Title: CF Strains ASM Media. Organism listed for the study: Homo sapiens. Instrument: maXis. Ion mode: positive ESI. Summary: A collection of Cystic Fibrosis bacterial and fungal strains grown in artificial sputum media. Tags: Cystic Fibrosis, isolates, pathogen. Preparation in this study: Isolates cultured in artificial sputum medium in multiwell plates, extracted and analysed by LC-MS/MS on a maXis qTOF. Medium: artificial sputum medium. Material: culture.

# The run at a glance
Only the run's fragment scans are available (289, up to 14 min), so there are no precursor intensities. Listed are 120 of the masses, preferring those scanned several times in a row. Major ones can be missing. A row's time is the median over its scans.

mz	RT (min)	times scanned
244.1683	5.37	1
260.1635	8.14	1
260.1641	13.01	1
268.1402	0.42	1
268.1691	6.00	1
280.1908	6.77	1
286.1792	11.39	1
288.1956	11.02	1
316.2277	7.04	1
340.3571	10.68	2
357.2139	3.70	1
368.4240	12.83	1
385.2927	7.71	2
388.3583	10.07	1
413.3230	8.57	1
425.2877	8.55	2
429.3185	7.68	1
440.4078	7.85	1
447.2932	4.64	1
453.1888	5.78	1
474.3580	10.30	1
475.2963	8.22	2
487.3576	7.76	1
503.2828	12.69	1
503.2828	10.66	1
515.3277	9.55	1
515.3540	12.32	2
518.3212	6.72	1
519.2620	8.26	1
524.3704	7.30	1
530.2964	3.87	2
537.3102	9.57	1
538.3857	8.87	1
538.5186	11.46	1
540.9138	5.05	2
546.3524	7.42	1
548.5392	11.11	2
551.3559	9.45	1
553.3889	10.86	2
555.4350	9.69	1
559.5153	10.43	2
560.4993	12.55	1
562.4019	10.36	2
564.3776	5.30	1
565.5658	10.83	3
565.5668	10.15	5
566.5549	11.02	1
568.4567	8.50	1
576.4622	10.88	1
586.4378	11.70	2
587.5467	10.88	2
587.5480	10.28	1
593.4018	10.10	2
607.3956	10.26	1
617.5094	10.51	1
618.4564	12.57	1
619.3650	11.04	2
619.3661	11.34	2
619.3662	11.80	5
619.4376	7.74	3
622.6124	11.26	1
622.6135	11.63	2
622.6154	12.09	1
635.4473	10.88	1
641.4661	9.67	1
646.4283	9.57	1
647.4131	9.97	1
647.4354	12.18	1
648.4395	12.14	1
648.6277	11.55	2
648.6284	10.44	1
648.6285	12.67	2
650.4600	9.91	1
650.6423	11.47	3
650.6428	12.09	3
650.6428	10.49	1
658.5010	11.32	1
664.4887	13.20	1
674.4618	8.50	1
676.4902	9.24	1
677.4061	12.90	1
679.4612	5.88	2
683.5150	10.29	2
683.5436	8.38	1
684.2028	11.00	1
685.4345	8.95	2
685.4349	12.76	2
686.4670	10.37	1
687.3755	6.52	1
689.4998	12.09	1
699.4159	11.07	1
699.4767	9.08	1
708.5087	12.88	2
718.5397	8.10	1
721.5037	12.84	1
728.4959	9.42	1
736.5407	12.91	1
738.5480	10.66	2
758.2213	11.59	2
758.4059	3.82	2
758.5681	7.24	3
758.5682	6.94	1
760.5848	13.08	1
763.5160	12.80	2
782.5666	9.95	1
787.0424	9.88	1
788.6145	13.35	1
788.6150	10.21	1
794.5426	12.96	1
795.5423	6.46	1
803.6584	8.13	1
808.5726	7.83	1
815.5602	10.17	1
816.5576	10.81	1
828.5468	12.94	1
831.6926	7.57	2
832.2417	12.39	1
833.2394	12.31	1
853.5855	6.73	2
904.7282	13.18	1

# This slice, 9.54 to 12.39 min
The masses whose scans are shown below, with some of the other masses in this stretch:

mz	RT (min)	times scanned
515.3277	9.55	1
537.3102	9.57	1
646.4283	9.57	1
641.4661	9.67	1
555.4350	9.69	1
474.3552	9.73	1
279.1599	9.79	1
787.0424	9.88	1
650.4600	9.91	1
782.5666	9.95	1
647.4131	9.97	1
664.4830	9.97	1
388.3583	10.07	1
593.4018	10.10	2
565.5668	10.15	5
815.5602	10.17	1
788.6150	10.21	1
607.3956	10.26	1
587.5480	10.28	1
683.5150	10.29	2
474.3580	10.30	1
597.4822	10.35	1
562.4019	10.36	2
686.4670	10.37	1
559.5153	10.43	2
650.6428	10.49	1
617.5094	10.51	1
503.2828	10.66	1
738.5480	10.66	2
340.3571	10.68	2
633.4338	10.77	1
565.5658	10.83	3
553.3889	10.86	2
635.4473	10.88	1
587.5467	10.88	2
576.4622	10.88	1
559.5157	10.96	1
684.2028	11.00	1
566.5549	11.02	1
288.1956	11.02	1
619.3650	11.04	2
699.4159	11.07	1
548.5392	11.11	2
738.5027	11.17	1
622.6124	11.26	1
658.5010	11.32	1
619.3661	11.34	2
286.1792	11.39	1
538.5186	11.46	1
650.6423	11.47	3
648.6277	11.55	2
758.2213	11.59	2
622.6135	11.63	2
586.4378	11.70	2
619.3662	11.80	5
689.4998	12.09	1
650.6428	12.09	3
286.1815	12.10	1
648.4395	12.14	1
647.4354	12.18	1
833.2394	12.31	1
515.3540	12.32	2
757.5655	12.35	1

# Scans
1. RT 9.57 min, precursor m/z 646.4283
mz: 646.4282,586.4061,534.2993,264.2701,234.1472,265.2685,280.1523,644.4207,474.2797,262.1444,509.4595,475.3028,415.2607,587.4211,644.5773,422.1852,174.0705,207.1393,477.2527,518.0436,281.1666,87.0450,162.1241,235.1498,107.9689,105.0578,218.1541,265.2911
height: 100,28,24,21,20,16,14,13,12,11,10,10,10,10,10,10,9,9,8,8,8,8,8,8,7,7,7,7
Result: Neutral losses: C2H4O2 to 586.4061. Small ions: 87.0450 C4H7O2+.

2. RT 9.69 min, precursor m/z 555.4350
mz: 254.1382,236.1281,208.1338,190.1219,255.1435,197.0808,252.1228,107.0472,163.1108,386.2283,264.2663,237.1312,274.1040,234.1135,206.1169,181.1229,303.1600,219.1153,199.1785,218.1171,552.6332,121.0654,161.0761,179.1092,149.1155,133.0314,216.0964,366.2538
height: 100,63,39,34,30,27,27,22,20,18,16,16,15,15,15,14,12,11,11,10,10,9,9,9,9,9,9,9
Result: Best ion formula, uncertain: C31H59N2O6+. Another ion of the same compound would help confirm this. Estimated probability 0.57.
Peaks:
  121.0654 C8H9O+
  163.1108 C11H15O+
  181.1229 C11H17O2+
  190.1219 C12H16NO+
  197.0808 C10H13O4+
  206.1169 C12H16NO2+
  208.1338 C12H18NO2+
  218.1171 C13H16NO2+
  219.1153 C17H15+
  234.1135 C13H16NO3+
  236.1281 C13H18NO3+
  252.1228 C13H18NO4+
  254.1382 C13H20NO4+
  303.1600 C18H23O4+

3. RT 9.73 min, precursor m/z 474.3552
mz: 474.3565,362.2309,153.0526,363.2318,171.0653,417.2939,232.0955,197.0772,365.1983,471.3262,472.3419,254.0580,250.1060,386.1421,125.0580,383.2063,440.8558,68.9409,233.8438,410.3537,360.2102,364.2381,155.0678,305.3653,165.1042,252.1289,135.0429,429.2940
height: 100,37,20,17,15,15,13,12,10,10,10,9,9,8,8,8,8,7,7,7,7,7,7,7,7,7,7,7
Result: Best ion formula, uncertain: C29H48NO4+. This scan alone may not settle the call.

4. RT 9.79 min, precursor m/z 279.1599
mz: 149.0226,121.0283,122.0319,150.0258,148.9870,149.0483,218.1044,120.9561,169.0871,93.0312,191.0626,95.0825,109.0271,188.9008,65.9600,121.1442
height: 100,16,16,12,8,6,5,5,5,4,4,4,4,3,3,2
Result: C16H23O4+; most likely C16H22O4 as [M+H]+. No structure assigned. Estimated probability 0.77. Class: Benzene and substituted derivatives. This scan alone may not settle the call.
Peaks:
  121.0283 C7H5O2+
  149.0226 C8H5O3+
  169.0871 C9H13O3+
Candidates for C16H22O4 [M+H]+, with the chance of each:
  Diisobutyl phthalate, CC(C)COC(=O)c1ccccc1C(=O)OCC(C)C: 10%
  Dibutyl phthalate, CCCCOC(=O)c1ccccc1C(=O)OCCCC: 4%
  Octyl hydrogen phthalate, CCCCCCCCOC(=O)c1ccccc1C(=O)O: 3%
  none of these: 83%

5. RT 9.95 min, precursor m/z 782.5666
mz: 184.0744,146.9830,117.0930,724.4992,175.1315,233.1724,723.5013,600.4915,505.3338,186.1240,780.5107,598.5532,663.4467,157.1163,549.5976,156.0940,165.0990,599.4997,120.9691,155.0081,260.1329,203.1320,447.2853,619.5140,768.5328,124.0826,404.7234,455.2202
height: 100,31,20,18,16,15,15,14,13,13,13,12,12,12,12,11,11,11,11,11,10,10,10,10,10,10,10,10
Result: C44H81NO8P+; most likely C44H80NO8P as [M+H]+. No structure assigned. This scan alone may not settle the call. Estimated probability 0.83.
Peaks:
  120.9691 C2H2O4P+
  146.9830 C4H4O4P+
  175.1315 C9H19O3+
  447.2853 C23H44O6P+
  455.2202 C23H36O7P+
  549.5976 C38H77O+
  723.5013 C41H72O8P+ loss of C3H9N

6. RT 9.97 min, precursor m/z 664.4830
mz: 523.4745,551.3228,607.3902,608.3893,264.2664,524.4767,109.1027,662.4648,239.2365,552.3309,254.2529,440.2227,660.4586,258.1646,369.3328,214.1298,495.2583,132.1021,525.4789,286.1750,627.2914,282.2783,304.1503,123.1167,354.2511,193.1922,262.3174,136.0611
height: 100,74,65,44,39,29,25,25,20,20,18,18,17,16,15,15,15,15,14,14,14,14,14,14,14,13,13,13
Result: Small ions: 123.1167 C9H15+.

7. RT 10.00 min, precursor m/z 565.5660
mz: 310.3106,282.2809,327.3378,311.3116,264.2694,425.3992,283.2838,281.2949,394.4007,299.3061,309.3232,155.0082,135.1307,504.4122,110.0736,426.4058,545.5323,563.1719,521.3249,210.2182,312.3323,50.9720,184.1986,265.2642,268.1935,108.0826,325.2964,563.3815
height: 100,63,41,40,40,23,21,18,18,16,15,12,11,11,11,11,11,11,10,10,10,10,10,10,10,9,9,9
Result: [M+H]+ of C36H72N2O2; a weak lead is N-[2-(hexadecanoylamino)ethyl]octadecanamide, CCCCCCCCCCCCCCCCCC(=O)NCCNC(=O)CCCCCCCCCCCCCCC or something close to it. This scan alone may not settle the call. Estimated probability 0.69.
Peaks:
  264.2694 C18H34N+
  265.2642 C17H33N2+
  281.2949 C18H37N2+
  282.2809 C18H36NO+
  299.3061 C18H39N2O+
  310.3106 C20H40NO+
  327.3378 C20H43N2O+

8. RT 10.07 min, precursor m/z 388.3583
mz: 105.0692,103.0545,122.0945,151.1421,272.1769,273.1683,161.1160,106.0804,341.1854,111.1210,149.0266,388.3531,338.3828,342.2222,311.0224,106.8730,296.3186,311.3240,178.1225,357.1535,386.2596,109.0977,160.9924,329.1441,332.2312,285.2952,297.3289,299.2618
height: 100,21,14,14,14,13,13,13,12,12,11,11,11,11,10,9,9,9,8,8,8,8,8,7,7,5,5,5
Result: The ion is C26H46NO+.

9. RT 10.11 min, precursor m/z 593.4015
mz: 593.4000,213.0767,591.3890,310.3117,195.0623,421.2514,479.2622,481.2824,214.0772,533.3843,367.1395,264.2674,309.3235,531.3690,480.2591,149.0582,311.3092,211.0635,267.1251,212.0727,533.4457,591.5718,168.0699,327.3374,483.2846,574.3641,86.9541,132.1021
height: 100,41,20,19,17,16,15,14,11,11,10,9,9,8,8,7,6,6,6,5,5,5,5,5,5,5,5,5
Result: The ion is C32H58NaO8+. This scan alone may not settle the call.

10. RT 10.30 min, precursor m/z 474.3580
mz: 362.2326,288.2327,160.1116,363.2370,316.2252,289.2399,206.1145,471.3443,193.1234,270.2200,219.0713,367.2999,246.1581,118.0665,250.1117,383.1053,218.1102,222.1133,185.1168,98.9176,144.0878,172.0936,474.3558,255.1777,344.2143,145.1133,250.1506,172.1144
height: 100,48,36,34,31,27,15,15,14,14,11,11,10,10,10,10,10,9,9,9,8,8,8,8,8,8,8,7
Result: Best ion formula, uncertain: C29H48NO4+. Estimated probability 0.81.
Peaks:
  118.0665 C8H8N+
  160.1116 C11H14N+
  185.1168 C10H17O3+
  193.1234 C12H17O2+
  222.1133 C12H16NO3+
  270.2200 C19H28N+
  288.2327 C19H30NO+
  316.2252 C20H30NO2+
  362.2326 C21H32NO4+
  367.2999 C26H39O+
  474.3558 C29H48NO4+ precursor

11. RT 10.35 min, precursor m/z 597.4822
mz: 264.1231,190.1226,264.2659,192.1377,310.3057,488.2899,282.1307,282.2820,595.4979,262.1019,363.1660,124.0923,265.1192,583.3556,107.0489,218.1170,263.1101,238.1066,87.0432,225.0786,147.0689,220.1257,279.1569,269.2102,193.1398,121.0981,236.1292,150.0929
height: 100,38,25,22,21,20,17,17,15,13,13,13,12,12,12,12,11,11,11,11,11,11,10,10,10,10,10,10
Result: Best ion formula, uncertain: C34H65N2O6+. Another ion of the same compound would help confirm this. Estimated probability 0.50.
Peaks:
  87.0432 C4H7O2+
  107.0489 C7H7O+
  121.0981 C4H13N2O2+
  190.1226 C12H16NO+
  192.1377 C12H18NO+
  218.1170 C13H16NO2+
  236.1292 C13H18NO3+
  238.1066 C12H16NO4+
  264.1231 C14H18NO4+
  265.1192 C13H17N2O4+
  269.2102 C16H29O3+

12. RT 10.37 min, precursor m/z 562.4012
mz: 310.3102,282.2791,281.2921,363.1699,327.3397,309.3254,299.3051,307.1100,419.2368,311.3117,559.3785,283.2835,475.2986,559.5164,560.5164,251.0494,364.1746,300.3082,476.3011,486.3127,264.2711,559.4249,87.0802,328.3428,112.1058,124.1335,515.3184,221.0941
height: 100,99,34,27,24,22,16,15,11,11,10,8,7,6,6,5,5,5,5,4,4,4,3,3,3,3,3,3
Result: Best ion formula, uncertain: C33H57NO4P+. Estimated probability 0.52.
Peaks:
  282.2791 C18H36NO+
  310.3102 C20H40NO+
  363.1699 C20H28O4P+
  419.2368 C24H36O4P+
  475.2986 C28H44O4P+ loss of C5H13N
Candidates for C33H53O4P [M+NH4]+, with the chance of each:
  bis(2,4-ditert-butylphenyl) pentyl phosphate, CCCCCOP(=O)(Oc1ccc(C(C)(C)C)cc1C(C)(C)C)Oc1ccc(C(C)(C)C)cc1C(C)(C)C: 12%
  none of these: 88%

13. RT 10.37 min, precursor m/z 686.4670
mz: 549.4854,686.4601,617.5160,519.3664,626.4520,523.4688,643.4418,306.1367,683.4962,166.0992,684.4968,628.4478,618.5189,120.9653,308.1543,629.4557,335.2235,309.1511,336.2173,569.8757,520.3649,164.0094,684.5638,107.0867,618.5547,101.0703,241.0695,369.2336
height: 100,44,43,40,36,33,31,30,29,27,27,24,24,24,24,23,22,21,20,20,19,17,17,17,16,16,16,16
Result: Small ions: 107.0867 C8H11+, 101.0703 C4H9N2O+.

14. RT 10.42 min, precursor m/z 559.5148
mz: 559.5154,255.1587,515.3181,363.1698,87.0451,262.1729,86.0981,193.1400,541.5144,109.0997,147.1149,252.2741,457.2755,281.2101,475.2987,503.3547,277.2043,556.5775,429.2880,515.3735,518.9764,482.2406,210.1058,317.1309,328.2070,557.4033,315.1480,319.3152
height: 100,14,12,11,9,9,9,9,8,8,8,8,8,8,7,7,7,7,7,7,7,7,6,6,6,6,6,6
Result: Best ion formula, uncertain: C34H68N2NaO2+. Another ion of the same compound would help confirm this.

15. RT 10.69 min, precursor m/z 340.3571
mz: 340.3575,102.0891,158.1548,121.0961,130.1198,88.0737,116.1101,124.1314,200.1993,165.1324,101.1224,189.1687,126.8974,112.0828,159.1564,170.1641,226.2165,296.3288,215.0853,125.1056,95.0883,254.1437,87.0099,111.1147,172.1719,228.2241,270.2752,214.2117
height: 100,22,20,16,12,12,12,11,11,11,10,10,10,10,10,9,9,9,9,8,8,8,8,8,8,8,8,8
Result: Best ion formula, uncertain: C22H46NO+.

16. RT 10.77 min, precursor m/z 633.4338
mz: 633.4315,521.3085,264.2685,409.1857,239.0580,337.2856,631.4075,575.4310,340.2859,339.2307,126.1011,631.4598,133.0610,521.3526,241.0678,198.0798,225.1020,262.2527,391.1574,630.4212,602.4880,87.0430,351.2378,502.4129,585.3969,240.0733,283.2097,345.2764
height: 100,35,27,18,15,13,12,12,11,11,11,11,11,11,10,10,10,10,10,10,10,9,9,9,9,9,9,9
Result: Best ion formula, uncertain: C35H62NaO8+. Another ion of the same compound would help confirm this.

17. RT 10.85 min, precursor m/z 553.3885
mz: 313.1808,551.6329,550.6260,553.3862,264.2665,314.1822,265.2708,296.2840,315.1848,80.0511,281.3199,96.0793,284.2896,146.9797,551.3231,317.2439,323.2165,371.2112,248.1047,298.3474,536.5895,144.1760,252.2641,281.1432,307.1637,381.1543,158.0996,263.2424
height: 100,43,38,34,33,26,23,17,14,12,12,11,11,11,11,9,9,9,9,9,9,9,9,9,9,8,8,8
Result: Best ion formula, uncertain: C30H58NaO5S+. This scan alone may not settle the call. Much of the strong signal is not assigned to this ion.

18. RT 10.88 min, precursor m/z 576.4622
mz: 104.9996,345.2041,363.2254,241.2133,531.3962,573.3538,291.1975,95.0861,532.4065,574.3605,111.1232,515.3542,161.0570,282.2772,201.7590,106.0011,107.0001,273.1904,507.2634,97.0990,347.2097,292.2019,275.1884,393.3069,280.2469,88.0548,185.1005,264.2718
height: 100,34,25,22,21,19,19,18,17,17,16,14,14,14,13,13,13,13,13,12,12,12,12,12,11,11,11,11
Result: Best ion formula, uncertain: C32H66NO5S+. This scan alone may not settle the call.

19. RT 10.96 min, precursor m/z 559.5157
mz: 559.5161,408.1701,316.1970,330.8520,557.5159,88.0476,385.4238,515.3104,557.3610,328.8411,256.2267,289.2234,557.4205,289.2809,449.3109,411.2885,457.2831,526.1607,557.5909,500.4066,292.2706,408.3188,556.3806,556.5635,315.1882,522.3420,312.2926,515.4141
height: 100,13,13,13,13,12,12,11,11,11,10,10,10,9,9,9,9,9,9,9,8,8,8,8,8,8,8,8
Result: Best ion formula, uncertain: C34H68N2NaO2+. Another ion of the same compound would help confirm this.

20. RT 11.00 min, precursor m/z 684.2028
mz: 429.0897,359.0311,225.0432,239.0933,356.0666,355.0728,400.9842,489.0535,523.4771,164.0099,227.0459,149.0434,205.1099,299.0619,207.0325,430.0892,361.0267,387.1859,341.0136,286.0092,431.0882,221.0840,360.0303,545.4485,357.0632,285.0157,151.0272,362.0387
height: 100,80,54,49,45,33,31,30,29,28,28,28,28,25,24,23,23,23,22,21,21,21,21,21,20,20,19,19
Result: Reads as siloxane background ion. This scan alone may not settle the call. Estimated probability 0.93.

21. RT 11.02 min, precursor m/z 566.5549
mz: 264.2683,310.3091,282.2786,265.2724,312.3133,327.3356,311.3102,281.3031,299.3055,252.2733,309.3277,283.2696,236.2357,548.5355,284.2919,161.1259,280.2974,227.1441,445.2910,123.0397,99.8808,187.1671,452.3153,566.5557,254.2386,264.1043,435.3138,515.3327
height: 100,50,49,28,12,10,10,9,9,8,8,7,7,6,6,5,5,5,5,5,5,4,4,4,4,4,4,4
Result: Tentatively the lipid Cer 36:1;O2 (C36H71NO3, [M+H]+). This scan alone may not settle the call. Estimated probability 0.69.
Peaks:
  236.2357 C16H30N+
  264.2683 C18H34N+
  282.2786 C18H36NO+
  310.3091 C20H40NO+
  566.5557 C36H72NO3+ precursor

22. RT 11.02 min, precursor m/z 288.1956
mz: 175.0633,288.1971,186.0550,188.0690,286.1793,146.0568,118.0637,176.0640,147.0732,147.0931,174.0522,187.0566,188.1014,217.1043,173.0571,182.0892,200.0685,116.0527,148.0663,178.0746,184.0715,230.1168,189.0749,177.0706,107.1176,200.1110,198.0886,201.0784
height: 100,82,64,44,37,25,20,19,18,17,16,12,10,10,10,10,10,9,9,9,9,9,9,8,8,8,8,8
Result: The ion is C18H26NO2+. This scan alone may not settle the call.

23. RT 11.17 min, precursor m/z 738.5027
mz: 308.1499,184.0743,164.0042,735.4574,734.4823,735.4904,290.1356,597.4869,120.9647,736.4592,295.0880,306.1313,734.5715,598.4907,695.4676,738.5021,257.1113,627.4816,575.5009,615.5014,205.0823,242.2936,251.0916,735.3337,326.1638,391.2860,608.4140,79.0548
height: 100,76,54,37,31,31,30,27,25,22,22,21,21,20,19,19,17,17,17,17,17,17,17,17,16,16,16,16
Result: Best ion formula, uncertain: C39H74NNaO8P+. This scan alone may not settle the call. Estimated probability 0.74.
Peaks:
  79.0548 C6H7+
  205.0823 C10H14NaO3+
  251.0916 C13H15O5+
  308.1499 C16H22NO5+
  391.2860 C24H39O4+
  598.4907 C33H70NNaO4P+
  695.4676 C37H69NaO8P+ loss of C2H5N
  738.5021 C39H74NNaO8P+ precursor

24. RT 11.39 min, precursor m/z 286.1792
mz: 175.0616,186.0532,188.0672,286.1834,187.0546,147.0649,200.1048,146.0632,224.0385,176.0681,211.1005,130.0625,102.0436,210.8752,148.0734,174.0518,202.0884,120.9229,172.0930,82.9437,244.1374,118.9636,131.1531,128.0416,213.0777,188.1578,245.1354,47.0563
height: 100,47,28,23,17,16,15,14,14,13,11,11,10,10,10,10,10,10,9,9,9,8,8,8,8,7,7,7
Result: Best ion formula, uncertain: C18H24NO2+.

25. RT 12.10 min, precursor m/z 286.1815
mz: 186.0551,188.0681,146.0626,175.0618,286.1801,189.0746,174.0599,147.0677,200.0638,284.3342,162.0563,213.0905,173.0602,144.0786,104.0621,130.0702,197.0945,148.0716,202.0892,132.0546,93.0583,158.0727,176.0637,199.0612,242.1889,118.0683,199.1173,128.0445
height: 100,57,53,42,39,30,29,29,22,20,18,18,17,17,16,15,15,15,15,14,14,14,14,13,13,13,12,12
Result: Best ion formula, uncertain: C18H24NO2+. Much of the strong signal is not assigned to this ion.

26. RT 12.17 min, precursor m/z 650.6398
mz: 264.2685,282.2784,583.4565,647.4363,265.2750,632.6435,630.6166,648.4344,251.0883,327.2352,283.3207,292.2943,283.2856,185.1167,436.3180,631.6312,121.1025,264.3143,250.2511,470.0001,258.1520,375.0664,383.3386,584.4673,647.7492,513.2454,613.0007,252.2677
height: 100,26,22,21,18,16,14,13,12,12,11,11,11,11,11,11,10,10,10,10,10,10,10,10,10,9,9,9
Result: Tentatively the lipid Cer 42:1;O2 (C42H83NO3, [M+H]+). This scan alone may not settle the call. Estimated probability 0.69.
Peaks:
  121.1025 C9H13+
  185.1167 C10H17O3+
  250.2511 C17H32N+
  252.2677 C17H34N+
  264.2685 C18H34N+
  282.2784 C18H36NO+

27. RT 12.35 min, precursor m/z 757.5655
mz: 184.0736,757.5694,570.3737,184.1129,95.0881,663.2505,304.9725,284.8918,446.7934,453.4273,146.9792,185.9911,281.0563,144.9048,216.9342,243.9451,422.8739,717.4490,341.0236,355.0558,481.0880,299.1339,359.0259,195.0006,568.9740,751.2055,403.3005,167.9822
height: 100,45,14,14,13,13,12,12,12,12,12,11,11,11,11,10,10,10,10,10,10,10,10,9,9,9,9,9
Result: Tentatively the lipid SM 40:7;O2 (C45H79N2O6P, [M+H-H2O]+).

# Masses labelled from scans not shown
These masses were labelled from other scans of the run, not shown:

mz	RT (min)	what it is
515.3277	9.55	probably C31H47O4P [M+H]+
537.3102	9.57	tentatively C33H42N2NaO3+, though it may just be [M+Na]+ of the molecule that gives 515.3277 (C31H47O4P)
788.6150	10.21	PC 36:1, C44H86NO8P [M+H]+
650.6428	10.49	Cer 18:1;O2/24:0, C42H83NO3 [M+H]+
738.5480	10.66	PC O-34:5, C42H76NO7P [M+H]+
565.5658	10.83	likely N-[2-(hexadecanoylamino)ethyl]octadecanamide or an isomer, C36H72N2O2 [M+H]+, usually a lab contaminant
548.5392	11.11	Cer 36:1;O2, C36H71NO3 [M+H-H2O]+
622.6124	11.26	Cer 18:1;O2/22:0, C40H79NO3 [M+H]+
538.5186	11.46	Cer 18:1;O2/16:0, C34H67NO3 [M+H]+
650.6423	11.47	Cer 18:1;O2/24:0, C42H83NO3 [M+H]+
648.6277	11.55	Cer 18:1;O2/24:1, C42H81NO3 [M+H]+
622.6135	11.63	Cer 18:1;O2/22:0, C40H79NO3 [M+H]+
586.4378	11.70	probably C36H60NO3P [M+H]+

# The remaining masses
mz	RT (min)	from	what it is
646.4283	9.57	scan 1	unknown
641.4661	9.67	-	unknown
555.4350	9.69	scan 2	tentatively C31H59N2O6+
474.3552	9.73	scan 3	tentatively C29H48NO4+
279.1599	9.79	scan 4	probably C16H22O4 [M+H]+
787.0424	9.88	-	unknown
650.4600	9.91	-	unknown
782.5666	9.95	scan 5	probably C44H80NO8P [M+H]+
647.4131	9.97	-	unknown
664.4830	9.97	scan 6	unknown
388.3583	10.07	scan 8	probably C26H46NO+
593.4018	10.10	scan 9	probably C32H58NaO8+
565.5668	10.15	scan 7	tentatively N-[2-(hexadecanoylamino)ethyl]octadecanamide or an isomer, C36H72N2O2 [M+H]+, usually a lab contaminant
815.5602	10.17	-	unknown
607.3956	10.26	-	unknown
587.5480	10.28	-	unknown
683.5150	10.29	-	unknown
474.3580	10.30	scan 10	tentatively C29H48NO4+
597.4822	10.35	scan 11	tentatively C34H65N2O6+
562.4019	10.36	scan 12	tentatively C33H57NO4P+
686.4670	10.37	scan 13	unknown
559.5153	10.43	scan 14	tentatively C34H68N2NaO2+
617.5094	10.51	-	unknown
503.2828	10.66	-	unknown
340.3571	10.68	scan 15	tentatively C22H46NO+
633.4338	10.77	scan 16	tentatively C35H62NaO8+
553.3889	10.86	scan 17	tentatively C30H58NaO5S+ (the spectrum may be mixed)
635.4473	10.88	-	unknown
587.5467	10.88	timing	probably [M+Na]+ of the molecule that gives 565.5658 (likely N-[2-(hexadecanoylamino)ethyl]octadecanamide or an isomer), usually a lab contaminant
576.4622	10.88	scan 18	tentatively C32H66NO5S+
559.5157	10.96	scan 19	tentatively C34H68N2NaO2+
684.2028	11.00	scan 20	probably a siloxane background ion
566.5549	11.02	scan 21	tentatively Cer 36:1;O2, C36H71NO3 [M+H]+
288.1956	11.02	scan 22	probably C18H26NO2+
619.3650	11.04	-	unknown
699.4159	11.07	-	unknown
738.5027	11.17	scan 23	tentatively C39H74NNaO8P+
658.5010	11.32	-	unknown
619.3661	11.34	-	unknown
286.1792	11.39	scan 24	tentatively C18H24NO2+
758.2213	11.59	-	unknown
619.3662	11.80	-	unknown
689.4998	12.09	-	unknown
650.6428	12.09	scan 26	tentatively Cer 42:1;O2, C42H83NO3 [M+H]+
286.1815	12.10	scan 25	tentatively C18H24NO2+ (the spectrum may be mixed)
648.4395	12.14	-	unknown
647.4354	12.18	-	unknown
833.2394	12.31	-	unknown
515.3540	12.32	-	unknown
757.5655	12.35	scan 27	tentatively SM 40:7;O2, C45H79N2O6P [M+H-H2O]+

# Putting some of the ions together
- At 10.83 min, 2 masses probably come from one molecule, likely N-[2-(hexadecanoylamino)ethyl]octadecanamide or an isomer (C36H72N2O2), usually a lab contaminant: 565.5658 [M+H]+ and 587.5467 [M+Na]+.